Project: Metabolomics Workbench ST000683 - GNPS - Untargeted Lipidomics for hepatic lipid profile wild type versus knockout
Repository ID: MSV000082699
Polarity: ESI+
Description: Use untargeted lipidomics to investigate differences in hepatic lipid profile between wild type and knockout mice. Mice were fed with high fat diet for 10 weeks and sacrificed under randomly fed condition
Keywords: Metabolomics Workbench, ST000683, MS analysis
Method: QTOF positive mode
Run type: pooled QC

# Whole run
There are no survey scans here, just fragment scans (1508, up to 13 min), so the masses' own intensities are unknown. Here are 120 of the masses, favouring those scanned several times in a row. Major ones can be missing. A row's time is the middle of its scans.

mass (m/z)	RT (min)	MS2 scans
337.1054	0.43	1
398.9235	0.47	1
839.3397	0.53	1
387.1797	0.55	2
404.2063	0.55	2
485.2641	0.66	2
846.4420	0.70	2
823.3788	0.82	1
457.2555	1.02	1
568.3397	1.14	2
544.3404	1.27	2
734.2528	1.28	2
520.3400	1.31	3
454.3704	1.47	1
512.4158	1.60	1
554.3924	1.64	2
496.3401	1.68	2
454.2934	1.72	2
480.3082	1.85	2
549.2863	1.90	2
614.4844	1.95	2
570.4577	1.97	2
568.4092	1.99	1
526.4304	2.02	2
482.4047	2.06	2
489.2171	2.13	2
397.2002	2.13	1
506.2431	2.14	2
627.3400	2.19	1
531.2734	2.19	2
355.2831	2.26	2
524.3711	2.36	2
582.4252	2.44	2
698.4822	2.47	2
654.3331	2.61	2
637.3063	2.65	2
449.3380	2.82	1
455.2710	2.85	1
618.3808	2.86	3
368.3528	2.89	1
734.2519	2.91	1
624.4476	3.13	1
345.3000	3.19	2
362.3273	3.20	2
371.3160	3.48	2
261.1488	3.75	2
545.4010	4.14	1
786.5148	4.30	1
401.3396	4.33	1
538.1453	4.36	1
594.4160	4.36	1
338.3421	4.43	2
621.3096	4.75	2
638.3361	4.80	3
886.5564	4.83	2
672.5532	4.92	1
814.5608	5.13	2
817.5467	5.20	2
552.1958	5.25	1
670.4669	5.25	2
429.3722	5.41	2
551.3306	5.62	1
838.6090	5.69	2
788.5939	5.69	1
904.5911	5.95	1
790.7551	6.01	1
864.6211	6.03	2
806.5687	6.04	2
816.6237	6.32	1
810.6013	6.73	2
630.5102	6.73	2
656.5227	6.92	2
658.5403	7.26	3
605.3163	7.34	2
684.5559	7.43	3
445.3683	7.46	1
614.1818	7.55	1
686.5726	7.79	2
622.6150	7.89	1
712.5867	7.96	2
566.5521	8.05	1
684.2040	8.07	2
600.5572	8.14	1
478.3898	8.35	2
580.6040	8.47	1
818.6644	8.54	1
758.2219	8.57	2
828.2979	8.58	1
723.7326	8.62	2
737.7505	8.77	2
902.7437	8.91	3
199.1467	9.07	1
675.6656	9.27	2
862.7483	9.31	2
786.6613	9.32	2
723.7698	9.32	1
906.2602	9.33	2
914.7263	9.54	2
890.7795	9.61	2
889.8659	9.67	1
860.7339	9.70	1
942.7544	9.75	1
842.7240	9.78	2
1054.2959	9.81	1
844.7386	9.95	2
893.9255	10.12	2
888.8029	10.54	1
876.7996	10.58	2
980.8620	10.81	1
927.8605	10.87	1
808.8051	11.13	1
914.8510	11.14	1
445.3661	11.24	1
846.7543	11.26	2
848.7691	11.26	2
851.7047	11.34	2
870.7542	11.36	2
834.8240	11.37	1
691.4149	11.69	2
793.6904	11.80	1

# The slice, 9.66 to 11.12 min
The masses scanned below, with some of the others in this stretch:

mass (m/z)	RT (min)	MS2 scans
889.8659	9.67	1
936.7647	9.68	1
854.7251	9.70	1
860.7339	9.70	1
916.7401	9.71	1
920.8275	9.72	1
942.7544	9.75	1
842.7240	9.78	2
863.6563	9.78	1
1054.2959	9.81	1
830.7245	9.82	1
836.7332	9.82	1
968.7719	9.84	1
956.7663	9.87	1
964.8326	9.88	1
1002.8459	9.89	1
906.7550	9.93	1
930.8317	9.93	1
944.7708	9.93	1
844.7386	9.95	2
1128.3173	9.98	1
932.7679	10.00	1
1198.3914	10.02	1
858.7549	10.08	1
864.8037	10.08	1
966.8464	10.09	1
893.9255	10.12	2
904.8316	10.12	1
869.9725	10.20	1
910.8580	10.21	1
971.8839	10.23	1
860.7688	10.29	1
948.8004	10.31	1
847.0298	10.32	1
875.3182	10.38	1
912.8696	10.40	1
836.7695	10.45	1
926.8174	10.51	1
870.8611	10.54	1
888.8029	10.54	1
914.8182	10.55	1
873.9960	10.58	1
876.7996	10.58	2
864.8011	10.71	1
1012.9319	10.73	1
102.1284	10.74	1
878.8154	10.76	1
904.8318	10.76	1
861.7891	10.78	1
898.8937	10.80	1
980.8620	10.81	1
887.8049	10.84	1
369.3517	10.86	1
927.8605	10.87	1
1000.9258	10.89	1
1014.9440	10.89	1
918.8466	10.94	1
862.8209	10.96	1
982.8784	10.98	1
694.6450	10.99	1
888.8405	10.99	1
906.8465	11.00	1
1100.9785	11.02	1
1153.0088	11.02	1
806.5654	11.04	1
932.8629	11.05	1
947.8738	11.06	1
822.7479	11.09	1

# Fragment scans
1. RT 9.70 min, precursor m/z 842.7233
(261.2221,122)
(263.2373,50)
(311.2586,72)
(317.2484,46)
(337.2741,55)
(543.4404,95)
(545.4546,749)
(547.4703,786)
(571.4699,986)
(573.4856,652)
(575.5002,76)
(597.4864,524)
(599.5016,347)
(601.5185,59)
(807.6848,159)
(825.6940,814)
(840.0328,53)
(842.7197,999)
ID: Lipid: TG 50:5 (C53H92O6, [M+NH4]+).
Peak assignments:
- 261.2221: C18H29O+
- 263.2373: C18H31O+
- 311.2586: C19H35O3+
- 317.2484: C21H33O2+
- 337.2741: C21H37O3+
- 543.4404: C35H59O4+
- 545.4546: C35H61O4+
- 547.4703: C35H63O4+
- 571.4699: C37H63O4+
- 573.4856: C37H65O4+
- 575.5002: C37H67O4+
- 597.4864: C39H65O4+
- 599.5016: C39H67O4+
- 601.5185: C39H69O4+
- 807.6848: C53H91O5+ loss of H2O + NH3
- 825.6940: C53H93O6+ loss of NH3
- 842.7197: C53H96NO6+ (precursor)

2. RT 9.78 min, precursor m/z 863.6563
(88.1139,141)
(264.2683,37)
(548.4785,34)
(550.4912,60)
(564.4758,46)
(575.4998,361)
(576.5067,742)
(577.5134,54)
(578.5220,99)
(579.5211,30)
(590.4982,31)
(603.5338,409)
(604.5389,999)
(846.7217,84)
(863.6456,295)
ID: Appears at about the same time as scan 1, and together they fit one molecule, C53H92O6, as [M+NH4]+ there and [M+K]+ here. The ion is then C53H92KO6+.
Peak assignments:
- 575.4998: C37H67O4+
- 576.5067: C39H69K+•
- 577.5134: C39H70K+
- 603.5338: C39H71O4+
- 863.6456: C53H92KO6+ (precursor)

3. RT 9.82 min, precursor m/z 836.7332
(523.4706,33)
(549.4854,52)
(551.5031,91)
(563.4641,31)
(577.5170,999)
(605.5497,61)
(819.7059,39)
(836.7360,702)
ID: Best ion formula, uncertain: C51H98NO7+. (p = 0.67).
Peak assignments:
- 549.4854: C35H65O4+
- 551.5031: C35H67O4+
- 577.5170: C37H69O4+
- 605.5497: C39H73O4+
- 836.7360: C51H98NO7+ (precursor)

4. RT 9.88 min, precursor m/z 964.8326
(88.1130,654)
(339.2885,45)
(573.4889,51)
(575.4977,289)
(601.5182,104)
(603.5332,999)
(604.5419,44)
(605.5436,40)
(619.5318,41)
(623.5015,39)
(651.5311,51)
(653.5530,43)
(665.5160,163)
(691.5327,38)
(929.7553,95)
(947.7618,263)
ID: Best ion formula, uncertain: C62H110NO6+. (p = 0.59).
Peak assignments:
- 339.2885: C21H39O3+
- 573.4889: C37H65O4+
- 601.5182: C39H69O4+
- 603.5332: C39H71O4+
- 619.5318: C39H71O5+
- 651.5311: C43H71O4+
- 653.5530: C43H73O4+
- 665.5160: C43H69O5+

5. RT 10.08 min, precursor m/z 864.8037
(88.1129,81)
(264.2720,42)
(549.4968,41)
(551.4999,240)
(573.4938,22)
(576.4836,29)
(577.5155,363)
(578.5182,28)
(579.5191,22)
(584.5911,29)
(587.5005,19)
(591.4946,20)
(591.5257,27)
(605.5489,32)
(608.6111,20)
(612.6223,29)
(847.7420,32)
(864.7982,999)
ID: Ion formula C54H106NO6+; adduct and structure open. (p = 0.93). Likely class: Glycerolipids.
Peak assignments:
- 551.4999: C35H67O4+
- 577.5155: C37H69O4+
- 605.5489: C39H73O4+
- 864.7982: C54H106NO6+ (precursor)

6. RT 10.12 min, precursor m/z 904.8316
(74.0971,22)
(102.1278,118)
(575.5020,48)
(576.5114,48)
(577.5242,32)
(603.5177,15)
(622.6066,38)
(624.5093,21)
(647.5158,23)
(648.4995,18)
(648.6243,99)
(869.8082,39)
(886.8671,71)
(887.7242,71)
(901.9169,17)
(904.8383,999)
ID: Ion formula C57H110NO6+; adduct and structure open.

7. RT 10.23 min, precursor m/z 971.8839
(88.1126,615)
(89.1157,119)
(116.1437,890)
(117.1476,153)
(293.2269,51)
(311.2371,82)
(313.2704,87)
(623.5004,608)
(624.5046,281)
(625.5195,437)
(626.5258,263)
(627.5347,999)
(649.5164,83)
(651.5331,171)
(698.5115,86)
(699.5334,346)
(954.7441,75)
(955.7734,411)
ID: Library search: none. Formula: undetermined. By mass alone: 116.1437 C7H18N+, 88.1126 C5H14N+.

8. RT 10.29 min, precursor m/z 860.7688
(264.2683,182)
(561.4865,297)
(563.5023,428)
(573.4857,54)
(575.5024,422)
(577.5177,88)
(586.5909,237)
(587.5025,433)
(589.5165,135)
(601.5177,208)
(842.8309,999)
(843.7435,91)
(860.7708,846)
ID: Ion formula C54H102NO6+; adduct and structure open. (p = 1.00). Likely class: Glycerolipids.
Peak assignments:
- 264.2683: C18H34N+
- 561.4865: C36H65O4+
- 563.5023: C36H67O4+
- 573.4857: C37H65O4+
- 575.5024: C37H67O4+
- 577.5177: C37H69O4+
- 586.5909: C40H76NO+
- 587.5025: C38H67O4+
- 589.5165: C38H69O4+
- 601.5177: C39H69O4+
- 843.7435: C54H99O6+ loss of NH3
- 860.7708: C54H102NO6+ (precursor)

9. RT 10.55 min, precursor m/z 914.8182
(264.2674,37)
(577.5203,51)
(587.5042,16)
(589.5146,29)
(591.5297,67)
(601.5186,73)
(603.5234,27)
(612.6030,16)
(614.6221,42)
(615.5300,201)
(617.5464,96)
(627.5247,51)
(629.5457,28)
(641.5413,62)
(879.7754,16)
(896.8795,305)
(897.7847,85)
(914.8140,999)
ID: Ion formula C58H108NO6+; adduct and structure open.

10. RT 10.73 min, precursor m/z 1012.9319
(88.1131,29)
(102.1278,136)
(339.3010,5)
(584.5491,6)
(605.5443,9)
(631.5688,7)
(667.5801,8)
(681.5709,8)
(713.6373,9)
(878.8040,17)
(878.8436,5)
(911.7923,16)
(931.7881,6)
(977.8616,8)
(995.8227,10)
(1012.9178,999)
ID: Best ion formula, uncertain: C65H122NO6+. A better scan would help confirm this. (p = 0.78).
Peak assignments:
- 631.5688: C41H75O4+
- 878.8040: C59H106O4+•
- 878.8436: C63H108N+
- 1012.9178: C65H122NO6+ (precursor)

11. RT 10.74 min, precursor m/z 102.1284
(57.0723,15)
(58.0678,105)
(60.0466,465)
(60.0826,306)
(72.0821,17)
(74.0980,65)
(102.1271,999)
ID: Best ion formula, uncertain: C6H16N+. Possibly formed in the source.

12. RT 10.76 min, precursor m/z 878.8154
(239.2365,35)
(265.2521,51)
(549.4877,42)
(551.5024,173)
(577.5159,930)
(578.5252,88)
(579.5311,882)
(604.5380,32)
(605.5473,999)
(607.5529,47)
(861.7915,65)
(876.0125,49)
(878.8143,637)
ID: Level 3: TG 52:1 | C55H104O6 | [M+NH4]+.
Peak assignments:
- 265.2521: C18H33O+
- 549.4877: C35H65O4+
- 551.5024: C35H67O4+
- 577.5159: C37H69O4+
- 579.5311: C37H71O4+
- 605.5473: C39H73O4+
- 861.7915: C55H105O6+ loss of NH3
- 878.8143: C55H108NO6+ (precursor)

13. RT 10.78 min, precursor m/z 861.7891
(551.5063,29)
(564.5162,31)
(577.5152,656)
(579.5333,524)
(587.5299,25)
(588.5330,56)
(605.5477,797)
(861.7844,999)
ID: Appears at about the same time as scan 12, and together they fit one molecule, C55H104O6, as [M+NH4]+ there and [M+H]+ here. That would make the ion C55H105O6+.
Peak assignments:
- 579.5333: C37H71O4+
- 605.5477: C39H73O4+
- 861.7844: C55H105O6+ (precursor)

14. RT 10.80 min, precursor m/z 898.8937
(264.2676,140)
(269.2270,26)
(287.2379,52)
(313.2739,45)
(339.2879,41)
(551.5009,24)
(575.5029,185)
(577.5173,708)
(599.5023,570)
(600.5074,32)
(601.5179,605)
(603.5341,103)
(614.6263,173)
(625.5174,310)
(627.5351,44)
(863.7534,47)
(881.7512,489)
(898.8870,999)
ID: Best ion formula, uncertain: C60H116NO3+. The call may need more than this one scan.

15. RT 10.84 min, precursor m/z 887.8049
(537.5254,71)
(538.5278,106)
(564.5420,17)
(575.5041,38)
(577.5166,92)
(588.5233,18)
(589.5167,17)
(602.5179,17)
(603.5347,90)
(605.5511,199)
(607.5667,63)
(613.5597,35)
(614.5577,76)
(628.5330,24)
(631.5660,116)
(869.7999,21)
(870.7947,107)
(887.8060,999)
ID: Best ion formula, uncertain: C57H107O6+. This ion alone may not settle the call. (p = 0.82).
Peak assignments:
- 537.5254: C35H69O3+
- 575.5041: C37H67O4+
- 577.5166: C37H69O4+
- 589.5167: C38H69O4+
- 603.5347: C39H71O4+
- 605.5511: C39H73O4+
- 607.5667: C39H75O4+
- 613.5597: C41H73O3+
- 631.5660: C41H75O4+
- 869.7999: C57H105O5+ loss of H2O
- 887.8060: C57H107O6+ (precursor)

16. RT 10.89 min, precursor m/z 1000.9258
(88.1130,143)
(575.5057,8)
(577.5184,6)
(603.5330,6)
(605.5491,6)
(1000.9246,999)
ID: Best ion formula, uncertain: C64H122NO6+. (p = 0.68).
Peak assignments:
- 575.5057: C37H67O4+
- 577.5184: C37H69O4+
- 605.5491: C39H73O4+
- 1000.9246: C64H122NO6+ (precursor)

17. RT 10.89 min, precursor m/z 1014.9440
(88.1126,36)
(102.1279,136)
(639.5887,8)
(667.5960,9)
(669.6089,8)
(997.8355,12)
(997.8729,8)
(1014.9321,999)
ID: Best ion formula, uncertain: C65H124NO6+. (p = 0.61).
Peak assignments:
- 639.5887: C40H79O5+
- 1014.9321: C65H124NO6+ (precursor)

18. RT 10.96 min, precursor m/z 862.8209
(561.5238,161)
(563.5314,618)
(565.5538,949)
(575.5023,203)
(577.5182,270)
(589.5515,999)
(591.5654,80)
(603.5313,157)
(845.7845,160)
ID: Ion formula C55H108NO5+; adduct and structure open. (p = 1.00). Likely class: Glycerolipids.
Peak assignments:
- 561.5238: C37H69O3+
- 565.5538: C37H73O3+
- 577.5182: C37H69O4+

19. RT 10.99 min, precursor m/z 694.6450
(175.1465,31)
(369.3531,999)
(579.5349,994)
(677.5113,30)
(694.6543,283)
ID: Best ion formula, uncertain: C47H84NO2+. (p = 0.78). Likely class: Steroids and steroid derivatives.
Peak assignments:
- 369.3531: C27H45+
- 579.5349: C40H69NO+•
- 694.6543: C47H84NO2+ (precursor)

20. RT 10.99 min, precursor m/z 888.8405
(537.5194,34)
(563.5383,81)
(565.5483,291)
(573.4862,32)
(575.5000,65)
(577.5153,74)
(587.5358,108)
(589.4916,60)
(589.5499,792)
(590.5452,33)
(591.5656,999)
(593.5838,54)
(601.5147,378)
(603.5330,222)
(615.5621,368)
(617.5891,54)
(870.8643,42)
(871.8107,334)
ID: Best ion formula, uncertain: C57H110NO5+. This ion alone may not settle the call.

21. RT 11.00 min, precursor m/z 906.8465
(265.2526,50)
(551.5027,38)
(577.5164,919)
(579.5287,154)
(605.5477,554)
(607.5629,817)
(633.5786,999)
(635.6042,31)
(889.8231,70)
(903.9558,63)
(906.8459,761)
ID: Lipid: TG 54:1 (C57H108O6, [M+NH4]+).
Peak assignments:
- 265.2526: C18H33O+
- 577.5164: C37H69O4+
- 605.5477: C39H73O4+
- 607.5629: C39H75O4+
- 633.5786: C41H77O4+
- 889.8231: C57H109O6+ loss of NH3
- 906.8459: C57H112NO6+ (precursor)

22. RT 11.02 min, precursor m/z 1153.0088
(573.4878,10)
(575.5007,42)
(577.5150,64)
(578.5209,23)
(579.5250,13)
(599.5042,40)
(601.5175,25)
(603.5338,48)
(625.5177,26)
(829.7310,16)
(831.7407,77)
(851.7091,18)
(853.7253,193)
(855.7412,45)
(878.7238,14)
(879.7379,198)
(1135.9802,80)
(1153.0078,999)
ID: Likely formula C73H130O8 ([M+NH4]+, ion C73H134NO8+).

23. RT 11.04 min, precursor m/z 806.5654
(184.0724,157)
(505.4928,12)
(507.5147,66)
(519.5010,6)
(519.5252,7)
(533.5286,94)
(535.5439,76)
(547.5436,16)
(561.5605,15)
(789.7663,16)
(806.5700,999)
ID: PC 38:6, C46H80NO8P, [M+H]+; phosphatidylcholine by its class-specific fragments.
Peak assignments:
- 184.0724: C5H15NO4P+
- 507.5147: C34H67O2+
- 533.5286: C36H69O2+
- 535.5439: C36H71O2+
- 547.5436: C37H71O2+
- 561.5605: C38H73O2+
- 806.5700: C46H81NO8P+ (precursor)

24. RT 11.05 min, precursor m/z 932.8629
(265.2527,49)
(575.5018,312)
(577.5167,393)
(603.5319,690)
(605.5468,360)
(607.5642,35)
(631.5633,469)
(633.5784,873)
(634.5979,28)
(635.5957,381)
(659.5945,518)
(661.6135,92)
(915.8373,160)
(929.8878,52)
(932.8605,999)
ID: triacylglycerol; TG 56:2; C59H110O6; [M+NH4]+.
Peak assignments:
- 265.2527: C18H33O+
- 575.5018: C37H67O4+
- 577.5167: C37H69O4+
- 603.5319: C39H71O4+
- 605.5468: C39H73O4+
- 607.5642: C39H75O4+
- 631.5633: C41H75O4+
- 633.5784: C41H77O4+
- 635.5957: C41H79O4+
- 659.5945: C43H79O4+
- 661.6135: C43H81O4+
- 915.8373: C59H111O6+ loss of NH3
- 932.8605: C59H114NO6+ (precursor)

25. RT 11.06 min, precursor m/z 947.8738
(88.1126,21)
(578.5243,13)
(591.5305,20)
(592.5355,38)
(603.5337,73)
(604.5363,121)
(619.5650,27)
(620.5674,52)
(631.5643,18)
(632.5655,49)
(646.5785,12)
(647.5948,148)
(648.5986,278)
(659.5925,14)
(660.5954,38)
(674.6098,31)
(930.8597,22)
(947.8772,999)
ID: Ion formula C59H115N2O6+; adduct and structure open. This ion alone may not settle the call. (p = 0.97).
Peak assignments:
- 88.1126: C5H14N+
- 591.5305: C33H71N2O6+
- 632.5655: C40H74NO4+
- 646.5785: C41H76NO4+
- 659.5925: C38H79N2O6+
- 660.5954: C42H78NO4+
- 674.6098: C43H80NO4+
- 947.8772: C59H115N2O6+ (precursor)

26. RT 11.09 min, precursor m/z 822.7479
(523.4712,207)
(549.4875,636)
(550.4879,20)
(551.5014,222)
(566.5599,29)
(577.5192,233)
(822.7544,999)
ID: Likely formula C51H96O6 ([M+NH4]+, ion C51H100NO6+). (p = 0.99). Likely class: Glycerolipids.
Peak assignments:
- 523.4712: C33H63O4+
- 549.4875: C35H65O4+
- 551.5014: C35H67O4+
- 577.5192: C37H69O4+
- 822.7544: C51H100NO6+ (precursor)

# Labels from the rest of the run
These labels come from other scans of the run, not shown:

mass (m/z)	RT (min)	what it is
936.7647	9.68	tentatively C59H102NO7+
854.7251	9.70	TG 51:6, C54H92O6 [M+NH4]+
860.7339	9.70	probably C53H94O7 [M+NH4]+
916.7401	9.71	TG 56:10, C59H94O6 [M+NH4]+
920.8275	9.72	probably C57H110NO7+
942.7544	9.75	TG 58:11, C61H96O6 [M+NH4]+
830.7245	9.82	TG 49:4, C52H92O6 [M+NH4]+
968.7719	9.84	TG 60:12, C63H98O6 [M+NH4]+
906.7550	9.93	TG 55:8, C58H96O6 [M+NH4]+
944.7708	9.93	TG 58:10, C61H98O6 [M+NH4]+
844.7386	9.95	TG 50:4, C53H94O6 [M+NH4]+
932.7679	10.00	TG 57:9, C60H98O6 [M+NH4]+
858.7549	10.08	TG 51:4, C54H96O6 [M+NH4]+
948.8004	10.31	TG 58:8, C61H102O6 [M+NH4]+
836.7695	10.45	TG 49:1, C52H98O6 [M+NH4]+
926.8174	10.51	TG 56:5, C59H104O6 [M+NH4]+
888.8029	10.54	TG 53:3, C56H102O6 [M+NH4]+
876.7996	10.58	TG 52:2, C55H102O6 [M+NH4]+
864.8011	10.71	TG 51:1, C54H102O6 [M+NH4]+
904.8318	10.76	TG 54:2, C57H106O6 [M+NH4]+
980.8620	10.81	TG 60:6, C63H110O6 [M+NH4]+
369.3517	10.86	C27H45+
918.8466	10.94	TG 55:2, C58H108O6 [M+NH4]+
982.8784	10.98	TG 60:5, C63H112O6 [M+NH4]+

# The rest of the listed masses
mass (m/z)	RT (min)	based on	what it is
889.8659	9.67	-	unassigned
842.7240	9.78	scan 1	TG 50:5, C53H92O6 [M+NH4]+
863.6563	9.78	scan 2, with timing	probably [M+K]+ of the molecule that gives 842.7240 (TG 50:5)
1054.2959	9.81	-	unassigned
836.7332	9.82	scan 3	tentatively C51H98NO7+
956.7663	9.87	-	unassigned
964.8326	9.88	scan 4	tentatively C62H110NO6+
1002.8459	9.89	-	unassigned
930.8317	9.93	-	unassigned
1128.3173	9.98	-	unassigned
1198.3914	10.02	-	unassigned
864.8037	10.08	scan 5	C54H106NO6+
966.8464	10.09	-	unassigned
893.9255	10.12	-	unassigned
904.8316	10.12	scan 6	probably C57H110NO6+
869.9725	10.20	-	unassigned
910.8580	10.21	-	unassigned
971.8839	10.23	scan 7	unassigned
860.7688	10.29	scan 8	C54H102NO6+
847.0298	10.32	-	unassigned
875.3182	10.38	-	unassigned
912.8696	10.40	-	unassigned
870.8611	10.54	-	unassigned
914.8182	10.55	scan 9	probably C58H108NO6+
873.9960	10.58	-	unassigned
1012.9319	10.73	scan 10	tentatively C65H122NO6+
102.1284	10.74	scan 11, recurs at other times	tentatively C6H16N+ (perhaps background, or a peak's tail)
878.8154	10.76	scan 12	TG 52:1, C55H104O6 [M+NH4]+
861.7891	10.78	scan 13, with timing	probably [M+H]+ of the molecule that gives 878.8154 (TG 52:1)
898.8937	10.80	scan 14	tentatively C60H116NO3+
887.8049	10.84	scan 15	tentatively C57H107O6+
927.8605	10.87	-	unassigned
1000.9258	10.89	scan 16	tentatively C64H122NO6+
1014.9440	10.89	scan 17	tentatively C65H124NO6+
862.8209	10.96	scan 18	C55H108NO5+
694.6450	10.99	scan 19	tentatively C47H84NO2+
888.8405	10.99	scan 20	tentatively C57H110NO5+
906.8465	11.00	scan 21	TG 54:1, C57H108O6 [M+NH4]+
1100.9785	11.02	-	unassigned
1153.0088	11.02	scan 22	probably C73H130O8 [M+NH4]+
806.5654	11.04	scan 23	PC 38:6, C46H80NO8P [M+H]+
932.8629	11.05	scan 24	TG 56:2, C59H110O6 [M+NH4]+
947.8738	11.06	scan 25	probably C59H115N2O6+
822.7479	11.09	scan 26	probably C51H96O6 [M+NH4]+

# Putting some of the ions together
- At 9.78 min, 2 masses probably come from one molecule, TG 50:5 (C53H92O6): 842.7240 [M+NH4]+ and 863.6563 [M+K]+.
- At 10.76 min, 2 masses probably come from one molecule, TG 52:1 (C55H104O6): 878.8154 [M+NH4]+ and 861.7891 [M+H]+.